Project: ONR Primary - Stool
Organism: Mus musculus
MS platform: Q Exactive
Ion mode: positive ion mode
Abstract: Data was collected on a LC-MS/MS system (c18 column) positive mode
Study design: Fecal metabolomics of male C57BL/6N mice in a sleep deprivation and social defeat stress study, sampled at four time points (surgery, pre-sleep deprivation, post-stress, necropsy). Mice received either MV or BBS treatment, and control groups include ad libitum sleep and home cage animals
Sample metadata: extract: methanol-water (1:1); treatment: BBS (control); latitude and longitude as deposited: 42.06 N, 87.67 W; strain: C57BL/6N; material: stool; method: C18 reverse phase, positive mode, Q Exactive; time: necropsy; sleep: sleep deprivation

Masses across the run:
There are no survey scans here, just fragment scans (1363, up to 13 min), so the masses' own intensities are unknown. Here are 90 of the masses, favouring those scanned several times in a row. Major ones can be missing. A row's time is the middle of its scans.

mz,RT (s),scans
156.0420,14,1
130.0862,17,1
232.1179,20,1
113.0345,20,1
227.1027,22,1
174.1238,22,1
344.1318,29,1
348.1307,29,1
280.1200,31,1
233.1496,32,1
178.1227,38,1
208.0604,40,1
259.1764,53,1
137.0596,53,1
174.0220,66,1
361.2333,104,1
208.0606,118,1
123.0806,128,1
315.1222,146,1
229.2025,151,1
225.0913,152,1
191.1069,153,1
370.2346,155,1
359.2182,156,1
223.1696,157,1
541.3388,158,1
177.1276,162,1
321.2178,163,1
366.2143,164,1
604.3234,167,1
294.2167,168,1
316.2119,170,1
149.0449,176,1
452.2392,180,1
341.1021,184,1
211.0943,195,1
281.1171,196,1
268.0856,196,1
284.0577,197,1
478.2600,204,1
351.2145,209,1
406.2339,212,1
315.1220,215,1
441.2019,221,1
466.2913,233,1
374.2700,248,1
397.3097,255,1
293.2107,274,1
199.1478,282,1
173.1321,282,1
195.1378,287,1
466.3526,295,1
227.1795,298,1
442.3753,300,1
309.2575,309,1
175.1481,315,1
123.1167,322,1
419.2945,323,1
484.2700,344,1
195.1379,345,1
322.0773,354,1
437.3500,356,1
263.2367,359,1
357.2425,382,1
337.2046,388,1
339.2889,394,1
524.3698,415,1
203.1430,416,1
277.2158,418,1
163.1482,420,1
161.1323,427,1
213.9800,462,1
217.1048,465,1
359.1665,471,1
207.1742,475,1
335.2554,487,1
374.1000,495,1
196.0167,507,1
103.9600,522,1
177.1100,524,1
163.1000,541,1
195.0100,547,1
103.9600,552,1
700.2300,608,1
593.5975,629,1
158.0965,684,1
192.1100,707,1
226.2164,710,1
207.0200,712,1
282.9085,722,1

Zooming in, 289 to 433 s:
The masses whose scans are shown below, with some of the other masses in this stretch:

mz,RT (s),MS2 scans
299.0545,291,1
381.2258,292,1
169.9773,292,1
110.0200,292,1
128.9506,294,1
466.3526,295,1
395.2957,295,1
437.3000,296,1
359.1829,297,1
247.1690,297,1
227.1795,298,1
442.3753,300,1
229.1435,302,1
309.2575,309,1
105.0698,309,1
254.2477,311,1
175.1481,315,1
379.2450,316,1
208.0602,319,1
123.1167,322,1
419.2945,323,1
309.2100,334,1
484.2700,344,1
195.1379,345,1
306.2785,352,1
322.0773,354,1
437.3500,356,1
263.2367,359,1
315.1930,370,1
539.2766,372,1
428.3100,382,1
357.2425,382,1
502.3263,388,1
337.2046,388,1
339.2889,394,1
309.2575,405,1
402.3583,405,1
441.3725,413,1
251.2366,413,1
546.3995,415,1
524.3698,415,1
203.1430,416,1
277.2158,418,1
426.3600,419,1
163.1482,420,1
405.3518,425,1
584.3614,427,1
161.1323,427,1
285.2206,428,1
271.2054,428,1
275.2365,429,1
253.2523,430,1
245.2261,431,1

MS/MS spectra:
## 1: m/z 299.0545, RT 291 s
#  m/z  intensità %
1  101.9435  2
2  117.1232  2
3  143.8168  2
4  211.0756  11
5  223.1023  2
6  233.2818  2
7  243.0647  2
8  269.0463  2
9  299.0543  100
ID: Ion formula probably C16H11O6+. Estimated probability 0.71.
Candidates for C16H10O6 [M+H]+, with the chance of each:
2-(1,3-benzodioxol-5-yl)-7,8-dihydroxychromen-4-one, O=c1cc(-c2ccc3c(c2)OCO3)oc2c(O)c(O)ccc12: 0.22
Irilone, O=c1c(-c2ccc(O)cc2)coc2cc3c(c(O)c12)OCO3: 0.14
3-(3H-1,2-benzodioxol-6-yl)-6,7-dihydroxychromen-4-one, O=c1c(-c2ccc3c(c2)OOC3)coc2cc(O)c(O)cc12: 0.10
O=c1c(-c2cc3c(cc2O)OCO3)coc2cc(O)ccc12: 0.08
other: 0.46
Fragment ions:
299.0543 C16H11O6+ (precursor)
243.0647 C14H11O4+ loss of C2O2
211.0756 C14H11O2+ loss of C2O4

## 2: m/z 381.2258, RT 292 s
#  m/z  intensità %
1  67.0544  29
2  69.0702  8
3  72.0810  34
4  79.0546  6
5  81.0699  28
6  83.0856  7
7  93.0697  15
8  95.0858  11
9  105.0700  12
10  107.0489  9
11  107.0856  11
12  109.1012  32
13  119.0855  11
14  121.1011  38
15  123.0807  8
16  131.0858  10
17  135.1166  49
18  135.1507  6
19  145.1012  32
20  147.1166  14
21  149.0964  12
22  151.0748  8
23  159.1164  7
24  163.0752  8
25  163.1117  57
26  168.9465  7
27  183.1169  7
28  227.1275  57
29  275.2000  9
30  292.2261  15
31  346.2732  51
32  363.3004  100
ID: Ion formula probably C19H34NaO6+. This ion alone may not settle the call. Estimated probability 0.60.
Fragment ions:
275.2000 C18H27O2+
227.1275 C12H19O4+
183.1169 C14H15+
163.1117 C11H15O+
163.0752 C10H11O2+
159.1164 C12H15+
151.0748 C9H11O2+
149.0964 C10H13O+
147.1166 C11H15+
145.1012 C11H13+
135.1166 C10H15+
131.0858 C10H11+
123.0807 C8H11O+
121.1011 C9H13+
119.0855 C9H11+
109.1012 C8H13+
107.0856 C8H11+
107.0489 C7H7O+
105.0700 C8H9+
95.0858 C7H11+
93.0697 C7H9+
83.0856 C6H11+
81.0699 C6H9+
79.0546 C6H7+
69.0702 C5H9+
67.0544 C5H7+

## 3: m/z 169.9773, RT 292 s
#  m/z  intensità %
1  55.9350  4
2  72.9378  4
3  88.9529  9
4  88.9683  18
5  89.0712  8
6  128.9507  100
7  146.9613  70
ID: Likely inorganic or metal-containing ion. Estimated probability 0.80.

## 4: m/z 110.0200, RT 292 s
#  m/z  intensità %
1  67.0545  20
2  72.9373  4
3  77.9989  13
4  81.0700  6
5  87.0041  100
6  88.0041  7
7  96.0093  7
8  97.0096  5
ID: No annotation.

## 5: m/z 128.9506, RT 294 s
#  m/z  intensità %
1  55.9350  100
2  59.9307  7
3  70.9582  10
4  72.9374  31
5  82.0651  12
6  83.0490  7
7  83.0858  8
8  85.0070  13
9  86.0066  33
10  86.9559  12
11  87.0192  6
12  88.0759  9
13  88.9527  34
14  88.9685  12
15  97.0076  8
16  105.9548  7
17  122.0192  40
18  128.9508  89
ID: Likely inorganic or metal-containing ion. Estimated probability 0.80.

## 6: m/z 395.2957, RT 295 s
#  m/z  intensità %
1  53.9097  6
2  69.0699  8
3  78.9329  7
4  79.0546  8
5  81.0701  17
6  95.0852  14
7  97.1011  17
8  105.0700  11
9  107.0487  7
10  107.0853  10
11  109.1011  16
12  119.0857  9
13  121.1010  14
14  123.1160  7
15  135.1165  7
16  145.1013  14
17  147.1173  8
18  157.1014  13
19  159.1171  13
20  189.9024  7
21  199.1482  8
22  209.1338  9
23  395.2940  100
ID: Ion formula probably C27H39O2+. This scan alone may not settle the call. Estimated probability 0.66.
Fragment ions:
395.2940 C27H39O2+ (precursor)
199.1482 C15H19+
159.1171 C12H15+
157.1014 C12H13+
147.1173 C11H15+
145.1013 C11H13+
135.1165 C10H15+
123.1160 C9H15+
121.1010 C9H13+
119.0857 C9H11+
109.1011 C8H13+
107.0853 C8H11+
107.0487 C7H7O+
105.0700 C8H9+
97.1011 C7H13+
95.0852 C7H11+
81.0701 C6H9+
79.0546 C6H7+
69.0699 C5H9+

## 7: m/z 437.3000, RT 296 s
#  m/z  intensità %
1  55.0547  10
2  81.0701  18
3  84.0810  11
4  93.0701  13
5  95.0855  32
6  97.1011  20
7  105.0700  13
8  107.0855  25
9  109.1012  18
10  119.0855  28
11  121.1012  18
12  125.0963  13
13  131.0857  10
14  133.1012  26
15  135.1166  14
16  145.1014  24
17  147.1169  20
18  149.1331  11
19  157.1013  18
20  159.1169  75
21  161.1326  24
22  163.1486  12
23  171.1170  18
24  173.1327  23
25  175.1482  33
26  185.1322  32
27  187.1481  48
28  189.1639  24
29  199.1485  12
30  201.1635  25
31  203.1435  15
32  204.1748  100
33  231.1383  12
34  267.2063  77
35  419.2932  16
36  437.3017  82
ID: Ion formula probably C24H41N2O5+. This scan alone may not settle the call. Estimated probability 0.87.
Fragment ions:
437.3017 C24H41N2O5+ (precursor)
267.2063 C15H27N2O2+
231.1383 C15H19O2+
204.1748 C14H22N+
203.1435 C14H19O+
201.1635 C15H21+
199.1485 C15H19+
189.1639 C14H21+
187.1481 C14H19+
185.1322 C14H17+
175.1482 C13H19+
173.1327 C13H17+
171.1170 C13H15+
163.1486 C12H19+
161.1326 C12H17+
159.1169 C12H15+
157.1013 C12H13+
149.1331 C11H17+
147.1169 C11H15+
145.1014 C11H13+
135.1166 C10H15+
133.1012 C10H13+
131.0857 C10H11+
125.0963 C8H13O+
121.1012 C9H13+
119.0855 C9H11+
109.1012 C8H13+
107.0855 C8H11+
105.0700 C8H9+
97.1011 C7H13+
95.0855 C7H11+
93.0701 C7H9+
84.0810 C5H10N+
81.0701 C6H9+
55.0547 C4H7+

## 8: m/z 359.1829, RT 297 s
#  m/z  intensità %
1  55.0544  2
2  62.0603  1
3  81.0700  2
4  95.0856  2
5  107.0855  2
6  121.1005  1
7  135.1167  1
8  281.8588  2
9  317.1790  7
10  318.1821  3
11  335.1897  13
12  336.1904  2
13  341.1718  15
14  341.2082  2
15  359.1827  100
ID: Ion formula probably C19H28NaO5+. Estimated probability 0.60.
Fragment ions:
359.1827 C19H28NaO5+ (precursor)
341.1718 C19H26NaO4+ loss of H2O
135.1167 C10H15+
121.1005 C9H13+
107.0855 C8H11+
95.0856 C7H11+
81.0700 C6H9+
55.0544 C4H7+

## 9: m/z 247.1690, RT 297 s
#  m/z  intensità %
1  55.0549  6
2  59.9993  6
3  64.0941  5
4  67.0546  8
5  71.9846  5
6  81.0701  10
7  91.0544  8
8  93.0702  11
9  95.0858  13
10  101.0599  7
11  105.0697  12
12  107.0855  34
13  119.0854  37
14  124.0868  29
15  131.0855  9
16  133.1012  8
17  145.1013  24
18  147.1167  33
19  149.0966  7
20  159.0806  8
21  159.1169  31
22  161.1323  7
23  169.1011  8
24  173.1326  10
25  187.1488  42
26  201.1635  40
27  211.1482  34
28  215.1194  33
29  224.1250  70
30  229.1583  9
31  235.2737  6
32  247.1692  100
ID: The ion is C16H23O2+. Estimated probability 1.00.
Candidates for C16H22O2 [M+H]+, with the chance of each:
C=C1CCCC2(C)CC3OC(=O)C4(CC4)C3CC12: 0.22
C=C1CC2CC3C(=C)CCCC3(C)CC2OC1=O: 0.08
other: 0.70
Fragment ions:
247.1692 C16H23O2+ (precursor)
229.1583 C16H21O+ loss of H2O
211.1482 C16H19+ loss of 2 H2O
201.1635 C15H21+ loss of CH2O2
187.1488 C14H19+ loss of C2H4O2
173.1326 C13H17+ loss of C3H6O2
169.1011 C13H13+
161.1323 C12H17+ loss of C4H6O2
159.1169 C12H15+ loss of C4H8O2
159.0806 C11H11O+ loss of C5H12O
149.0966 C10H13O+ loss of C6H10O
147.1167 C11H15+
145.1013 C11H13+
133.1012 C10H13+
131.0855 C10H11+
119.0854 C9H11+
107.0855 C8H11+
105.0697 C8H9+
101.0599 C5H9O2+
95.0858 C7H11+
93.0702 C7H9+
91.0544 C7H7+
81.0701 C6H9+
67.0546 C5H7+
55.0549 C4H7+

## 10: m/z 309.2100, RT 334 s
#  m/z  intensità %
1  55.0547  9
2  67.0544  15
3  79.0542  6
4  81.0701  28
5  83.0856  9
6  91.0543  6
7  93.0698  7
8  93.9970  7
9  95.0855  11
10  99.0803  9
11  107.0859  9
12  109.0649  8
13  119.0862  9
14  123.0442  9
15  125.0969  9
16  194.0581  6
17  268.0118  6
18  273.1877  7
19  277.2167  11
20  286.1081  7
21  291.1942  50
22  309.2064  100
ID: By mass alone: 119.0862 C9H11+, 109.0649 C7H9O+, 107.0859 C8H11+, 99.0803 C6H11O+, 95.0855 C7H11+, 93.0698 C7H9+, 91.0543 C7H7+, 83.0856 C6H11+, 81.0701 C6H9+, 79.0542 C6H7+, 67.0544 C5H7+, 55.0547 C4H7+.

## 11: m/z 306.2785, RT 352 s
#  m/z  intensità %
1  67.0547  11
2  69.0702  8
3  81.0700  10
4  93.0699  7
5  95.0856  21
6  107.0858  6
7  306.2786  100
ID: The ion is C20H36NO+. Estimated probability 1.00.
Fragment ions:
306.2786 C20H36NO+ (precursor)
107.0858 C8H11+
95.0856 C7H11+
93.0699 C7H9+
81.0700 C6H9+
69.0702 C5H9+
67.0547 C5H7+

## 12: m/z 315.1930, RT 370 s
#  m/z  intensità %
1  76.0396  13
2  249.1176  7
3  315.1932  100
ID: The ion is C18H28NaO3+. This ion alone may not settle the call.

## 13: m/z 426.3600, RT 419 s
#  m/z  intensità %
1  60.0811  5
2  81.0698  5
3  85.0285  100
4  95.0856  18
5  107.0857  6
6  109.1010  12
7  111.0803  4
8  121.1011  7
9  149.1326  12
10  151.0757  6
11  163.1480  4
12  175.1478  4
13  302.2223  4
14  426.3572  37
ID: By mass alone: 151.0757 C9H11O2+, 149.1326 C11H17+, 121.1011 C9H13+, 109.1010 C8H13+, 107.0857 C8H11+, 95.0856 C7H11+, 85.0285 C4H5O2+, 60.0811 C3H10N+. Often a marker: 85.0285 (the acylcarnitine marker); isomers are possible.

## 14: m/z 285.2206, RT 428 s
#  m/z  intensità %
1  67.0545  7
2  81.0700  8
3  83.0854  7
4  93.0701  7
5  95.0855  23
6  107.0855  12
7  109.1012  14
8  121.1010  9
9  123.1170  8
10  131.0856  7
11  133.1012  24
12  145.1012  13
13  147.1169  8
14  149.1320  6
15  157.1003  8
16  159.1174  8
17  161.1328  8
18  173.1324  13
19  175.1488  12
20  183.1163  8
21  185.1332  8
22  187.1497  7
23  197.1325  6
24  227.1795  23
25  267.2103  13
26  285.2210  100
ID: The ion is C20H29O+. Estimated probability 1.00.
Fragment ions:
285.2210 C20H29O+ (precursor)
267.2103 C20H27+ loss of H2O
227.1795 C17H23+ loss of C3H6O
197.1325 C15H17+ loss of C5H12O
185.1332 C14H17+
183.1163 C14H15+
175.1488 C13H19+
173.1324 C13H17+
161.1328 C12H17+
159.1174 C12H15+
157.1003 C12H13+
149.1320 C11H17+
147.1169 C11H15+
145.1012 C11H13+
133.1012 C10H13+
131.0856 C10H11+
123.1170 C9H15+
121.1010 C9H13+
109.1012 C8H13+
107.0855 C8H11+
95.0855 C7H11+
93.0701 C7H9+
83.0854 C6H11+
81.0700 C6H9+
67.0545 C5H7+

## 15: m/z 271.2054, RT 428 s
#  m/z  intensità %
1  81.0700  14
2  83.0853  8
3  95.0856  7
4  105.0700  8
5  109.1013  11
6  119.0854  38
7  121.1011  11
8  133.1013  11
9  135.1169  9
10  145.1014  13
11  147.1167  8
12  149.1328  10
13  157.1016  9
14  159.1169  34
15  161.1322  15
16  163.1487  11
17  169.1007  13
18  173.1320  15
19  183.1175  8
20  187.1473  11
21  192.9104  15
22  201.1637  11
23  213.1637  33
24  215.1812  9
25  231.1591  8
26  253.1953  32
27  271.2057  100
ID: The ion is C19H27O+. Estimated probability 1.00.
Fragment ions:
271.2057 C19H27O+ (precursor)
253.1953 C19H25+ loss of H2O
213.1637 C16H21+ loss of C3H6O
201.1637 C15H21+ loss of C4H6O
187.1473 C14H19+ loss of C5H8O
183.1175 C14H15+ loss of C5H12O
173.1320 C13H17+ loss of C6H10O
169.1007 C13H13+
163.1487 C12H19+
161.1322 C12H17+
159.1169 C12H15+
157.1016 C12H13+
149.1328 C11H17+
147.1167 C11H15+
145.1014 C11H13+
135.1169 C10H15+
133.1013 C10H13+
121.1011 C9H13+
119.0854 C9H11+
109.1013 C8H13+
105.0700 C8H9+
95.0856 C7H11+
83.0853 C6H11+
81.0700 C6H9+

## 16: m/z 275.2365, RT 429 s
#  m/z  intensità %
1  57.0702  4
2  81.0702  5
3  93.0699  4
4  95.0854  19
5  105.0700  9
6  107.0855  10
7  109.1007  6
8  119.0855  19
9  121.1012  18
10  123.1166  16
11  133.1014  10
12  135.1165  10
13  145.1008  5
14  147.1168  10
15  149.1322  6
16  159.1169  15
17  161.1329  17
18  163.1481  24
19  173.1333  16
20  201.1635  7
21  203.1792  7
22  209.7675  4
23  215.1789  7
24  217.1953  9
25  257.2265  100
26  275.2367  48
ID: The ion is C19H31O+. Estimated probability 1.00.
Fragment ions:
275.2367 C19H31O+ (precursor)
257.2265 C19H29+ loss of H2O
217.1953 C16H25+ loss of C3H6O
215.1789 C16H23+ loss of C3H8O
203.1792 C15H23+ loss of C4H8O
201.1635 C15H21+ loss of C4H10O
173.1333 C13H17+
163.1481 C12H19+
161.1329 C12H17+
159.1169 C12H15+
149.1322 C11H17+
147.1168 C11H15+
145.1008 C11H13+
135.1165 C10H15+
133.1014 C10H13+
123.1166 C9H15+
121.1012 C9H13+
119.0855 C9H11+
109.1007 C8H13+
107.0855 C8H11+
105.0700 C8H9+
95.0854 C7H11+
93.0699 C7H9+
81.0702 C6H9+
57.0702 C4H9+

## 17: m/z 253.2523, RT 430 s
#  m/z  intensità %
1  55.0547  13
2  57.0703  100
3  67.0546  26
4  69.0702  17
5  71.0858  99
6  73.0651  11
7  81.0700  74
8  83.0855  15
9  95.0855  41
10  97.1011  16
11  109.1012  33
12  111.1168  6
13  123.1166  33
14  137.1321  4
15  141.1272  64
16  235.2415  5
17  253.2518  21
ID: The ion is C17H33O+. Estimated probability 1.00. Class: Fatty Acyls.
Fragment ions:
253.2518 C17H33O+ (precursor)
235.2415 C17H31+ loss of H2O
141.1272 C9H17O+
137.1321 C10H17+
123.1166 C9H15+
111.1168 C8H15+
109.1012 C8H13+
97.1011 C7H13+
95.0855 C7H11+
83.0855 C6H11+
81.0700 C6H9+
73.0651 C4H9O+
71.0858 C5H11+
69.0702 C5H9+
67.0546 C5H7+
57.0703 C4H9+
55.0547 C4H7+

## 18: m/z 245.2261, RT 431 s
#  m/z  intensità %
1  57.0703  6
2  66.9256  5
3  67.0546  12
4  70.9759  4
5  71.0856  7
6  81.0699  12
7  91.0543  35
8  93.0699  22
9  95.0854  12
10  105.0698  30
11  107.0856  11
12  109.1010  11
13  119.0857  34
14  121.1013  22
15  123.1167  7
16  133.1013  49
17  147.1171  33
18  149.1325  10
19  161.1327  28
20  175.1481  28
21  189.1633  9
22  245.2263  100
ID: The ion is C18H29+. Estimated probability 1.00.
Fragment ions:
245.2263 C18H29+ (precursor)
189.1633 C14H21+ loss of C4H8
175.1481 C13H19+ loss of C5H10
161.1327 C12H17+ loss of C6H12
149.1325 C11H17+ loss of C7H12
147.1171 C11H15+ loss of C7H14
133.1013 C10H13+
123.1167 C9H15+
121.1013 C9H13+
119.0857 C9H11+
109.1010 C8H13+
107.0856 C8H11+
105.0698 C8H9+
95.0854 C7H11+
93.0699 C7H9+
91.0543 C7H7+
81.0699 C6H9+
71.0856 C5H11+
67.0546 C5H7+
57.0703 C4H9+

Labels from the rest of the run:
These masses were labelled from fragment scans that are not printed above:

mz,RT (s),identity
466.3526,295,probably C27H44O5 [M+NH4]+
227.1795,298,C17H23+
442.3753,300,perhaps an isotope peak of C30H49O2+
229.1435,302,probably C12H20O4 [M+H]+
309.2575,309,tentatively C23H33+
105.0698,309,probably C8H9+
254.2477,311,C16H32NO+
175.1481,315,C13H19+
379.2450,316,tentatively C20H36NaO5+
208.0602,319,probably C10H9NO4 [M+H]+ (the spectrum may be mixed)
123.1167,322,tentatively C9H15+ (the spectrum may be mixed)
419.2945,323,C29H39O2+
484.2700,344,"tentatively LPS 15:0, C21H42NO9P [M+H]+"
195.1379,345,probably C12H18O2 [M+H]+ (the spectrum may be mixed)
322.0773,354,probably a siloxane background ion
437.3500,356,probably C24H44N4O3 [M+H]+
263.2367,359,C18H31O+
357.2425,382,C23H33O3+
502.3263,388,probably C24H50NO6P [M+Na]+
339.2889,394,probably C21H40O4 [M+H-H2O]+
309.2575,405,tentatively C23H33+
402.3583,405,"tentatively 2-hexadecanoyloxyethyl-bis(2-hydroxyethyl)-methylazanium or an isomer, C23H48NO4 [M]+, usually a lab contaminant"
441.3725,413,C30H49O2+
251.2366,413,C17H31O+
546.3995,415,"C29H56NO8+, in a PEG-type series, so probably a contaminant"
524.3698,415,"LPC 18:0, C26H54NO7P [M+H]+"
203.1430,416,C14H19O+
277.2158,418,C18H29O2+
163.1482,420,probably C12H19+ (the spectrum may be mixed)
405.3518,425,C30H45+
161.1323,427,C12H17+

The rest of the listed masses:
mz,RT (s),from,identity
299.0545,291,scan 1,tentatively C16H11O6+
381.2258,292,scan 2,tentatively C19H34NaO6+
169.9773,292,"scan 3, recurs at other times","probably an inorganic or metal-containing ion (perhaps background, or a peak's tail)"
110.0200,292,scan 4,not assigned
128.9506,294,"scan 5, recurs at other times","probably an inorganic or metal-containing ion (perhaps background, or a peak's tail)"
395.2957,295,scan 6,tentatively C27H39O2+
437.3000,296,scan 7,tentatively C24H41N2O5+
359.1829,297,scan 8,tentatively C19H28NaO5+
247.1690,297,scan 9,C16H23O2+
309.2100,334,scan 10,not assigned
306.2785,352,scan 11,C20H36NO+
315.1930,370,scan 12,probably C18H28NaO3+
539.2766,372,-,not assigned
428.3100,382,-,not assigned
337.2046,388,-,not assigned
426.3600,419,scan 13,not assigned
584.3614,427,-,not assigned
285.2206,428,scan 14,C20H29O+
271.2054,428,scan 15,C19H27O+
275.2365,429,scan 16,C19H31O+
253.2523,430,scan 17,C17H33O+
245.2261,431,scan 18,C18H29+